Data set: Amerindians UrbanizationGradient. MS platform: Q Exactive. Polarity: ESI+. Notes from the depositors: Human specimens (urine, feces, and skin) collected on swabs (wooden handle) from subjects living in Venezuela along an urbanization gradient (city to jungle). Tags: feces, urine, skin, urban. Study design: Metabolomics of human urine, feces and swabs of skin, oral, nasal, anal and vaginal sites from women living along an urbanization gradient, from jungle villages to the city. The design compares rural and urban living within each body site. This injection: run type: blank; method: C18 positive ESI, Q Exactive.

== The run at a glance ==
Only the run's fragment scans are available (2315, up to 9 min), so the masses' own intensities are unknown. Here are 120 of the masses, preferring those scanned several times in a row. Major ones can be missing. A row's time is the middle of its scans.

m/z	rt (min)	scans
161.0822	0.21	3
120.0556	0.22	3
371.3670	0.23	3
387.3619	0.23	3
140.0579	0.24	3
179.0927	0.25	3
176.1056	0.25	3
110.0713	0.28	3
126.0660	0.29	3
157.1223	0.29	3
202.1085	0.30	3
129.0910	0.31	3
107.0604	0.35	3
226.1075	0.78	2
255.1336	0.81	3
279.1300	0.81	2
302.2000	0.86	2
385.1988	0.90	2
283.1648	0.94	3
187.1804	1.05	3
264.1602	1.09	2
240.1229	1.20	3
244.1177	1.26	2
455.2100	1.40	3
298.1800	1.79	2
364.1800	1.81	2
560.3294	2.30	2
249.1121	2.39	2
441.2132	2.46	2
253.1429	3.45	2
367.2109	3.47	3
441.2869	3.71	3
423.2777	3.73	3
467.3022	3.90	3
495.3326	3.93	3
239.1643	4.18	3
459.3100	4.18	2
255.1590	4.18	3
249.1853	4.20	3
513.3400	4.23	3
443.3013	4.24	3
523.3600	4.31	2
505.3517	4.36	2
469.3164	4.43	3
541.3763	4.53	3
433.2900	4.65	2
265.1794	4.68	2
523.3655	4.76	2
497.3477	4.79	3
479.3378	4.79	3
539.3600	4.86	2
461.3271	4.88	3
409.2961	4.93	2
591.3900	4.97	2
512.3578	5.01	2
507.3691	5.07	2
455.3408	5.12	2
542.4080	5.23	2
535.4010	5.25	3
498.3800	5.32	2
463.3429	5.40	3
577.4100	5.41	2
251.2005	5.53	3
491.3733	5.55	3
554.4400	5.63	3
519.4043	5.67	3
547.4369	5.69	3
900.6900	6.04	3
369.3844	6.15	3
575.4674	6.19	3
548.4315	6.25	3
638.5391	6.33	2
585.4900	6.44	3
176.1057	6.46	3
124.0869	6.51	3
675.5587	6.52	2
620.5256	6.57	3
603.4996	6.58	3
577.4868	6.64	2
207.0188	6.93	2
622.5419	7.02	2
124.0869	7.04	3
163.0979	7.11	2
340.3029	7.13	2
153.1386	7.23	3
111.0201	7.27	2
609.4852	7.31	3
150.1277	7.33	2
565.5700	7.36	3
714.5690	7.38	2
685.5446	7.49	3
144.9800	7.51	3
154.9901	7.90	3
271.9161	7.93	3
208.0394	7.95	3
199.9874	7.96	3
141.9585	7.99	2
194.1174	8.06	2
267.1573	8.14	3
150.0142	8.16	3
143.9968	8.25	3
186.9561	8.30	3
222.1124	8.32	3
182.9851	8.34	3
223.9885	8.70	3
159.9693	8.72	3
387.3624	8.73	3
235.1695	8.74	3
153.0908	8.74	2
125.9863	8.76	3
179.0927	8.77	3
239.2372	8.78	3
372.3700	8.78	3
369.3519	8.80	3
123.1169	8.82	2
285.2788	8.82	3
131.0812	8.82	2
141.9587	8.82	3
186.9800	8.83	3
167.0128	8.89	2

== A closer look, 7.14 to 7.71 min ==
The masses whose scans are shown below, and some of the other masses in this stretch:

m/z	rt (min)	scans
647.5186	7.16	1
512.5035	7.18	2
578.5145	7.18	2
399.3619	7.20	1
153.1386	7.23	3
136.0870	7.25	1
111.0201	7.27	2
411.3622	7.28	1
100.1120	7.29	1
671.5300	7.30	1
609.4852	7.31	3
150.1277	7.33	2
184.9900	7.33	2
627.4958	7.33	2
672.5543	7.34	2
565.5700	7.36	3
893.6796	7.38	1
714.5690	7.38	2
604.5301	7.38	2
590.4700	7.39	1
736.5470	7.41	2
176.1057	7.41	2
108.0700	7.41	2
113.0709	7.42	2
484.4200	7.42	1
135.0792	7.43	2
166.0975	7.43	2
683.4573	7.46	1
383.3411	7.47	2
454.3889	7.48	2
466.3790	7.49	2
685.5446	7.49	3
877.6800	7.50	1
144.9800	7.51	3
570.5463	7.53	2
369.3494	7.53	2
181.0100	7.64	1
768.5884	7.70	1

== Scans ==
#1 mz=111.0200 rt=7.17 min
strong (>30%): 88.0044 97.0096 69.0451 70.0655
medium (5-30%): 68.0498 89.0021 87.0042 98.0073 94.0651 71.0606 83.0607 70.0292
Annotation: No confident match or formula.

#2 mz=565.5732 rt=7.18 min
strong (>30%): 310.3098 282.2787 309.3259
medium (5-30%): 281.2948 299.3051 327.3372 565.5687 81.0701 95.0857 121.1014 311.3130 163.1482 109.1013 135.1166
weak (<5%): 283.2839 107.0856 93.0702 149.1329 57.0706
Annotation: Fragments with one fitting formula: 163.1482 C12H19+, 135.1166 C10H15+, 109.1013 C8H13+, 95.0857 C7H11+, 81.0701 C6H9+.

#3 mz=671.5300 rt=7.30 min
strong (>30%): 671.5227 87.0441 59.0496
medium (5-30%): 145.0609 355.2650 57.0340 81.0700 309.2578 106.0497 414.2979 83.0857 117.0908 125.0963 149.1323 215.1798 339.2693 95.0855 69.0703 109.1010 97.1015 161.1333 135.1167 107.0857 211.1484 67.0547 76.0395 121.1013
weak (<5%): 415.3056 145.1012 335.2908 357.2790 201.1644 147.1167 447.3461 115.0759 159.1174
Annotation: Fragments with one fitting formula: 161.1333 C12H17+, 149.1323 C11H17+, 145.1012 C11H13+, 145.0609 C5H9N2O3+, 135.1167 C10H15+, 109.1010 C8H13+, 107.0857 C8H11+, 106.0497 C3H8NO3+, 97.1015 C7H13+, 95.0855 C7H11+, 87.0441 C4H7O2+, 83.0857 C6H11+, 81.0700 C6H9+, 76.0395 C2H6NO2+, 69.0703 C5H9+, 67.0547 C5H7+, 59.0496 C3H7O+, 57.0340 C3H5O+.

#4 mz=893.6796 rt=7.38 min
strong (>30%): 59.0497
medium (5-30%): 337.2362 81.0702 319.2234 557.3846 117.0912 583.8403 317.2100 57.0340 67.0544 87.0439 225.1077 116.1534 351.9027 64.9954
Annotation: Fragments with one fitting formula: 87.0439 C4H7O2+, 81.0702 C6H9+, 67.0544 C5H7+, 59.0497 C3H7O+, 57.0340 C3H5O+.

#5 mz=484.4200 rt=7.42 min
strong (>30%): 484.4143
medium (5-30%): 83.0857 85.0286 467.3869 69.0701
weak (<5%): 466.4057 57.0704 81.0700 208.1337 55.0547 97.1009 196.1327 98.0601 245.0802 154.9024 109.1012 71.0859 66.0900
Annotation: Ranked ion formulas (unconfirmed): C29H58NO2S+ 0.12. Fragments with one fitting formula: 97.1009 C7H13+, 85.0286 C4H5O2+, 83.0857 C6H11+, 81.0700 C6H9+, 69.0701 C5H9+, 57.0704 C4H9+, 55.0547 C4H7+.

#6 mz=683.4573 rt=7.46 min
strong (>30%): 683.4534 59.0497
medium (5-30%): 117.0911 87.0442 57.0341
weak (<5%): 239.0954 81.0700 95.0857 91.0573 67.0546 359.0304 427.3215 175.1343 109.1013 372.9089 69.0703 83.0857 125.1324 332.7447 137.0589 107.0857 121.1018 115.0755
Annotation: Fragments with one fitting formula: 125.1324 C9H17+, 109.1013 C8H13+, 107.0857 C8H11+, 95.0857 C7H11+, 87.0442 C4H7O2+, 83.0857 C6H11+, 81.0700 C6H9+, 69.0703 C5H9+, 67.0546 C5H7+, 59.0497 C3H7O+, 57.0341 C3H5O+.

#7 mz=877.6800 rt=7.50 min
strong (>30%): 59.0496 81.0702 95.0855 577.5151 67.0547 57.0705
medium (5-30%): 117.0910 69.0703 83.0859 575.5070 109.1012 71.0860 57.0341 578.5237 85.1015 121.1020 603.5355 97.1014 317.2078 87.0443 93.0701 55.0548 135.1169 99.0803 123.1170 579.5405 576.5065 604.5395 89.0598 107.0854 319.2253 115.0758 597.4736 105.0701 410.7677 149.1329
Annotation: Tentative composition C50H94NaO10+. This ion alone may not settle the call.
Fragment ions: 55.0548 = C4H7+ | 57.0341 = C3H5O+ | 57.0705 = C4H9+ | 59.0496 = C3H7O+ | 67.0547 = C5H7+ | 69.0703 = C5H9+ | 71.0860 = C5H11+ | 81.0702 = C6H9+ | 83.0859 = C6H11+ | 85.1015 = C6H13+ | 87.0443 = C4H7O2+ | 93.0701 = C7H9+ | 95.0855 = C7H11+ | 97.1014 = C7H13+ | 99.0803 = C6H11O+ | 105.0701 = C8H9+ | 107.0854 = C8H11+ | 109.1012 = C8H13+ | 115.0758 = C6H11O2+ | 117.0910 = C6H13O2+ | 123.1170 = C9H15+ | 135.1169 = C10H15+ | 149.1329 = C11H17+ | 317.2078 = C18H30NaO3+ | 575.5070 = C37H67O4+ | 577.5151 = C35H70NaO4+

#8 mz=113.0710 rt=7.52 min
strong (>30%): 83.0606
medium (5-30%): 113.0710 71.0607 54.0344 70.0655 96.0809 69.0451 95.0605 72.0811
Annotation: Likely formula C5H8N2O ([M+H]+, ion C5H9N2O+).
Fragment ions: 54.0344 = C3H4N+ | 69.0451 = C3H5N2+ | 70.0655 = C4H8N+ | 71.0607 = C3H7N2+ | 83.0606 = C4H7N2+ | 95.0605 = C5H7N2+ | 113.0710 = C5H9N2O+ precursor

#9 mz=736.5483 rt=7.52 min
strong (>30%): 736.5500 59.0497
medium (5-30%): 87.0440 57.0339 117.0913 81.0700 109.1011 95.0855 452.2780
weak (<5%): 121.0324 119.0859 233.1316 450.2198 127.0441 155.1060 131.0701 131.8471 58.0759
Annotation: Likely formula C44H75NO6 ([M+Na]+, ion C44H75NNaO6+). This ion alone may not settle the call.
Fragment ions: 57.0339 = C3H5O+ | 59.0497 = C3H7O+ | 81.0700 = C6H9+ | 87.0440 = C4H7O2+ | 95.0855 = C7H11+ | 109.1011 = C8H13+ | 117.0913 = C6H13O2+ | 119.0859 = C9H11+ | 131.0701 = C6H11O3+ | 155.1060 = C9H15O2+ | 452.2780 = C26H39NNaO4+ | 736.5500 = C44H75NNaO6+ precursor

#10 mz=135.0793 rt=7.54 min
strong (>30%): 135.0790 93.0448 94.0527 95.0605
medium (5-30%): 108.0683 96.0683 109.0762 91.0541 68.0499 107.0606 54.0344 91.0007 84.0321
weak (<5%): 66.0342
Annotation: Mass differences fit HCN to 108.0683. Fragments with one fitting formula: 107.0606 C6H7N2+, 95.0605 C5H7N2+, 93.0448 C5H5N2+, 91.0541 C7H7+, 68.0499 C4H6N+.

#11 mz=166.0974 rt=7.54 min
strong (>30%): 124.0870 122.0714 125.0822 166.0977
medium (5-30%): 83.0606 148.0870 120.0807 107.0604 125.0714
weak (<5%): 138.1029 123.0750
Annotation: Likely formula C8H11N3O ([M+H]+, ion C8H12N3O+).
Fragment ions: 83.0606 = C4H7N2+ | 107.0604 = C6H7N2+ | 122.0714 = C6H8N3+ | 124.0870 = C6H10N3+ | 125.0714 = C6H9N2O+ | 138.1029 = C7H12N3+ | 148.0870 = C8H10N3+ | 166.0977 = C8H12N3O+ precursor
Chance of each structure for C8H11N3O [M+H]+: N-[(2-methylpyrimidin-4-yl)methyl]acetamide, CC(=O)NCc1ccnc(C)n1: 0.05 | CC(=O)Cc1cnc(C)nc1N (in silico): 0.05 | Cc1ncc(CCC=O)c(N)n1 (in silico): 0.03 | other: 0.87

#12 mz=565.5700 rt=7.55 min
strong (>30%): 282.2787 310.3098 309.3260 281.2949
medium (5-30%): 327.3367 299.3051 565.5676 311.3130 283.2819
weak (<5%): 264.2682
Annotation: Likely N-[2-(hexadecanoylamino)ethyl]octadecanamide, CCCCCCCCCCCCCCCCCC(=O)NCCNC(=O)CCCCCCCCCCCCCCC or a close isomer (C36H72N2O2, [M+H]+).
Fragment ions: 264.2682 = C18H34N+ | 281.2949 = C18H37N2+ | 282.2787 = C18H36NO+ | 299.3051 = C18H39N2O+ | 309.3260 = C20H41N2+ | 310.3098 = C20H40NO+ | 327.3367 = C20H43N2O+ | 565.5676 = C36H73N2O2+ precursor

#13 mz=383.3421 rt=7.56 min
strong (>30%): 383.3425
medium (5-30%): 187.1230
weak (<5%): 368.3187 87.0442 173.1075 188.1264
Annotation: Tentative composition C26H43N2+.
Fragment ions: 173.1075 = C11H13N2+ | 187.1230 = C12H15N2+ | 368.3187 = C25H40N2+• | 383.3425 = C26H43N2+ precursor

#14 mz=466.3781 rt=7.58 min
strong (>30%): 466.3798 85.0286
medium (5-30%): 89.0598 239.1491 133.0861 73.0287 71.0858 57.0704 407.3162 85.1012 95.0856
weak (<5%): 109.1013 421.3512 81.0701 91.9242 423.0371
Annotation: Fragments with one fitting formula: 109.1013 C8H13+, 95.0856 C7H11+, 89.0598 C4H9O2+, 85.1012 C6H13+, 85.0286 C4H5O2+, 81.0701 C6H9+, 73.0287 C3H5O2+, 71.0858 C5H11+, 57.0704 C4H9+. Commonly read as 89.0598 (polyethylene glycol unit), though other structures fit.

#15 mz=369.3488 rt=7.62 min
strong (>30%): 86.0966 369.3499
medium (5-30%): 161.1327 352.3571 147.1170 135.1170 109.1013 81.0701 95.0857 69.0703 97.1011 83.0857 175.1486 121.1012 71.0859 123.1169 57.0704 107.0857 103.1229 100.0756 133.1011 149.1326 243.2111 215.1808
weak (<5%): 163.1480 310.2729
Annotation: Ranked ion formulas (unconfirmed): C22H45N2O2+ 0.25. Fragments with one fitting formula: 161.1327 C12H17+, 149.1326 C11H17+, 147.1170 C11H15+, 135.1170 C10H15+, 123.1169 C9H15+, 109.1013 C8H13+, 107.0857 C8H11+, 103.1229 C5H15N2+, 97.1011 C7H13+, 95.0857 C7H11+, 86.0966 C5H12N+, 83.0857 C6H11+, 81.0701 C6H9+, 71.0859 C5H11+, 69.0703 C5H9+, 57.0704 C4H9+. Commonly read as 86.0966 (leucine or isoleucine immonium), though other structures fit.

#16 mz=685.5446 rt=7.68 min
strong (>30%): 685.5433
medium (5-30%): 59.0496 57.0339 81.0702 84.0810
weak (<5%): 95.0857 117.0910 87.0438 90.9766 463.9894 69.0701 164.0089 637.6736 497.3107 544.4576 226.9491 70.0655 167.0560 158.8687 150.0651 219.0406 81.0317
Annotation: Fragments with one fitting formula: 95.0857 C7H11+, 87.0438 C4H7O2+, 84.0810 C5H10N+, 81.0702 C6H9+, 70.0655 C4H8N+, 69.0701 C5H9+, 59.0496 C3H7O+, 57.0339 C3H5O+. Commonly read as 84.0810 (lysine or pipecolate immonium), though other structures fit.

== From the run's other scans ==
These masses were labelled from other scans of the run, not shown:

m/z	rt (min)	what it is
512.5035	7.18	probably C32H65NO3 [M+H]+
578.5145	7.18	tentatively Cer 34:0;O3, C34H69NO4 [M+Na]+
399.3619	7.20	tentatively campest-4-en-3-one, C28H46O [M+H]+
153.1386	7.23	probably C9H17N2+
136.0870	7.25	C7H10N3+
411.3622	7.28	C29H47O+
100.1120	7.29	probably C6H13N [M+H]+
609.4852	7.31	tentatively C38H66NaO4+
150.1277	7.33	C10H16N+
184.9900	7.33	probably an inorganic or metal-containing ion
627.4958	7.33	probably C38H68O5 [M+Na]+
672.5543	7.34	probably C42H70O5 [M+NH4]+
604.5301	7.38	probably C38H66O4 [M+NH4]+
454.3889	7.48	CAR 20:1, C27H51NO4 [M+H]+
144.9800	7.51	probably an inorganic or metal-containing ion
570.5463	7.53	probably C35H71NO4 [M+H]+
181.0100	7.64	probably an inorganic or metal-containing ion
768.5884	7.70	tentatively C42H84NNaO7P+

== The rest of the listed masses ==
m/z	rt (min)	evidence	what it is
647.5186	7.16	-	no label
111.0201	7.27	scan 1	no label
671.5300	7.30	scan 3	no label
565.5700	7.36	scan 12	likely N-[2-(hexadecanoylamino)ethyl]octadecanamide or an isomer, C36H72N2O2 [M+H]+, usually a lab contaminant
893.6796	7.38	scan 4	no label
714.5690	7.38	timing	probably [M+H]+ of the molecule that gives 736.5470 (C44H75NO6)
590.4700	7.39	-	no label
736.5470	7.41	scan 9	probably C44H75NO6 [M+Na]+
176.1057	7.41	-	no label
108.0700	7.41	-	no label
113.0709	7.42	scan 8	probably C5H8N2O [M+H]+
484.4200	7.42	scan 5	no label
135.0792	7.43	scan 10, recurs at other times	no label (perhaps background, or a peak's tail)
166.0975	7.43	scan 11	probably C8H11N3O [M+H]+
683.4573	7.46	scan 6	no label
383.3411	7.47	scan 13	tentatively C26H43N2+
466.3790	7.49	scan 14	no label
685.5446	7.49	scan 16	no label
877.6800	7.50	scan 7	tentatively C50H94NaO10+
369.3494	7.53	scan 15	no label

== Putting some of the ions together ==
- At 7.41 min, 2 masses probably come from one molecule, C44H75NO6: 736.5470 [M+Na]+ and 714.5690 [M+H]+.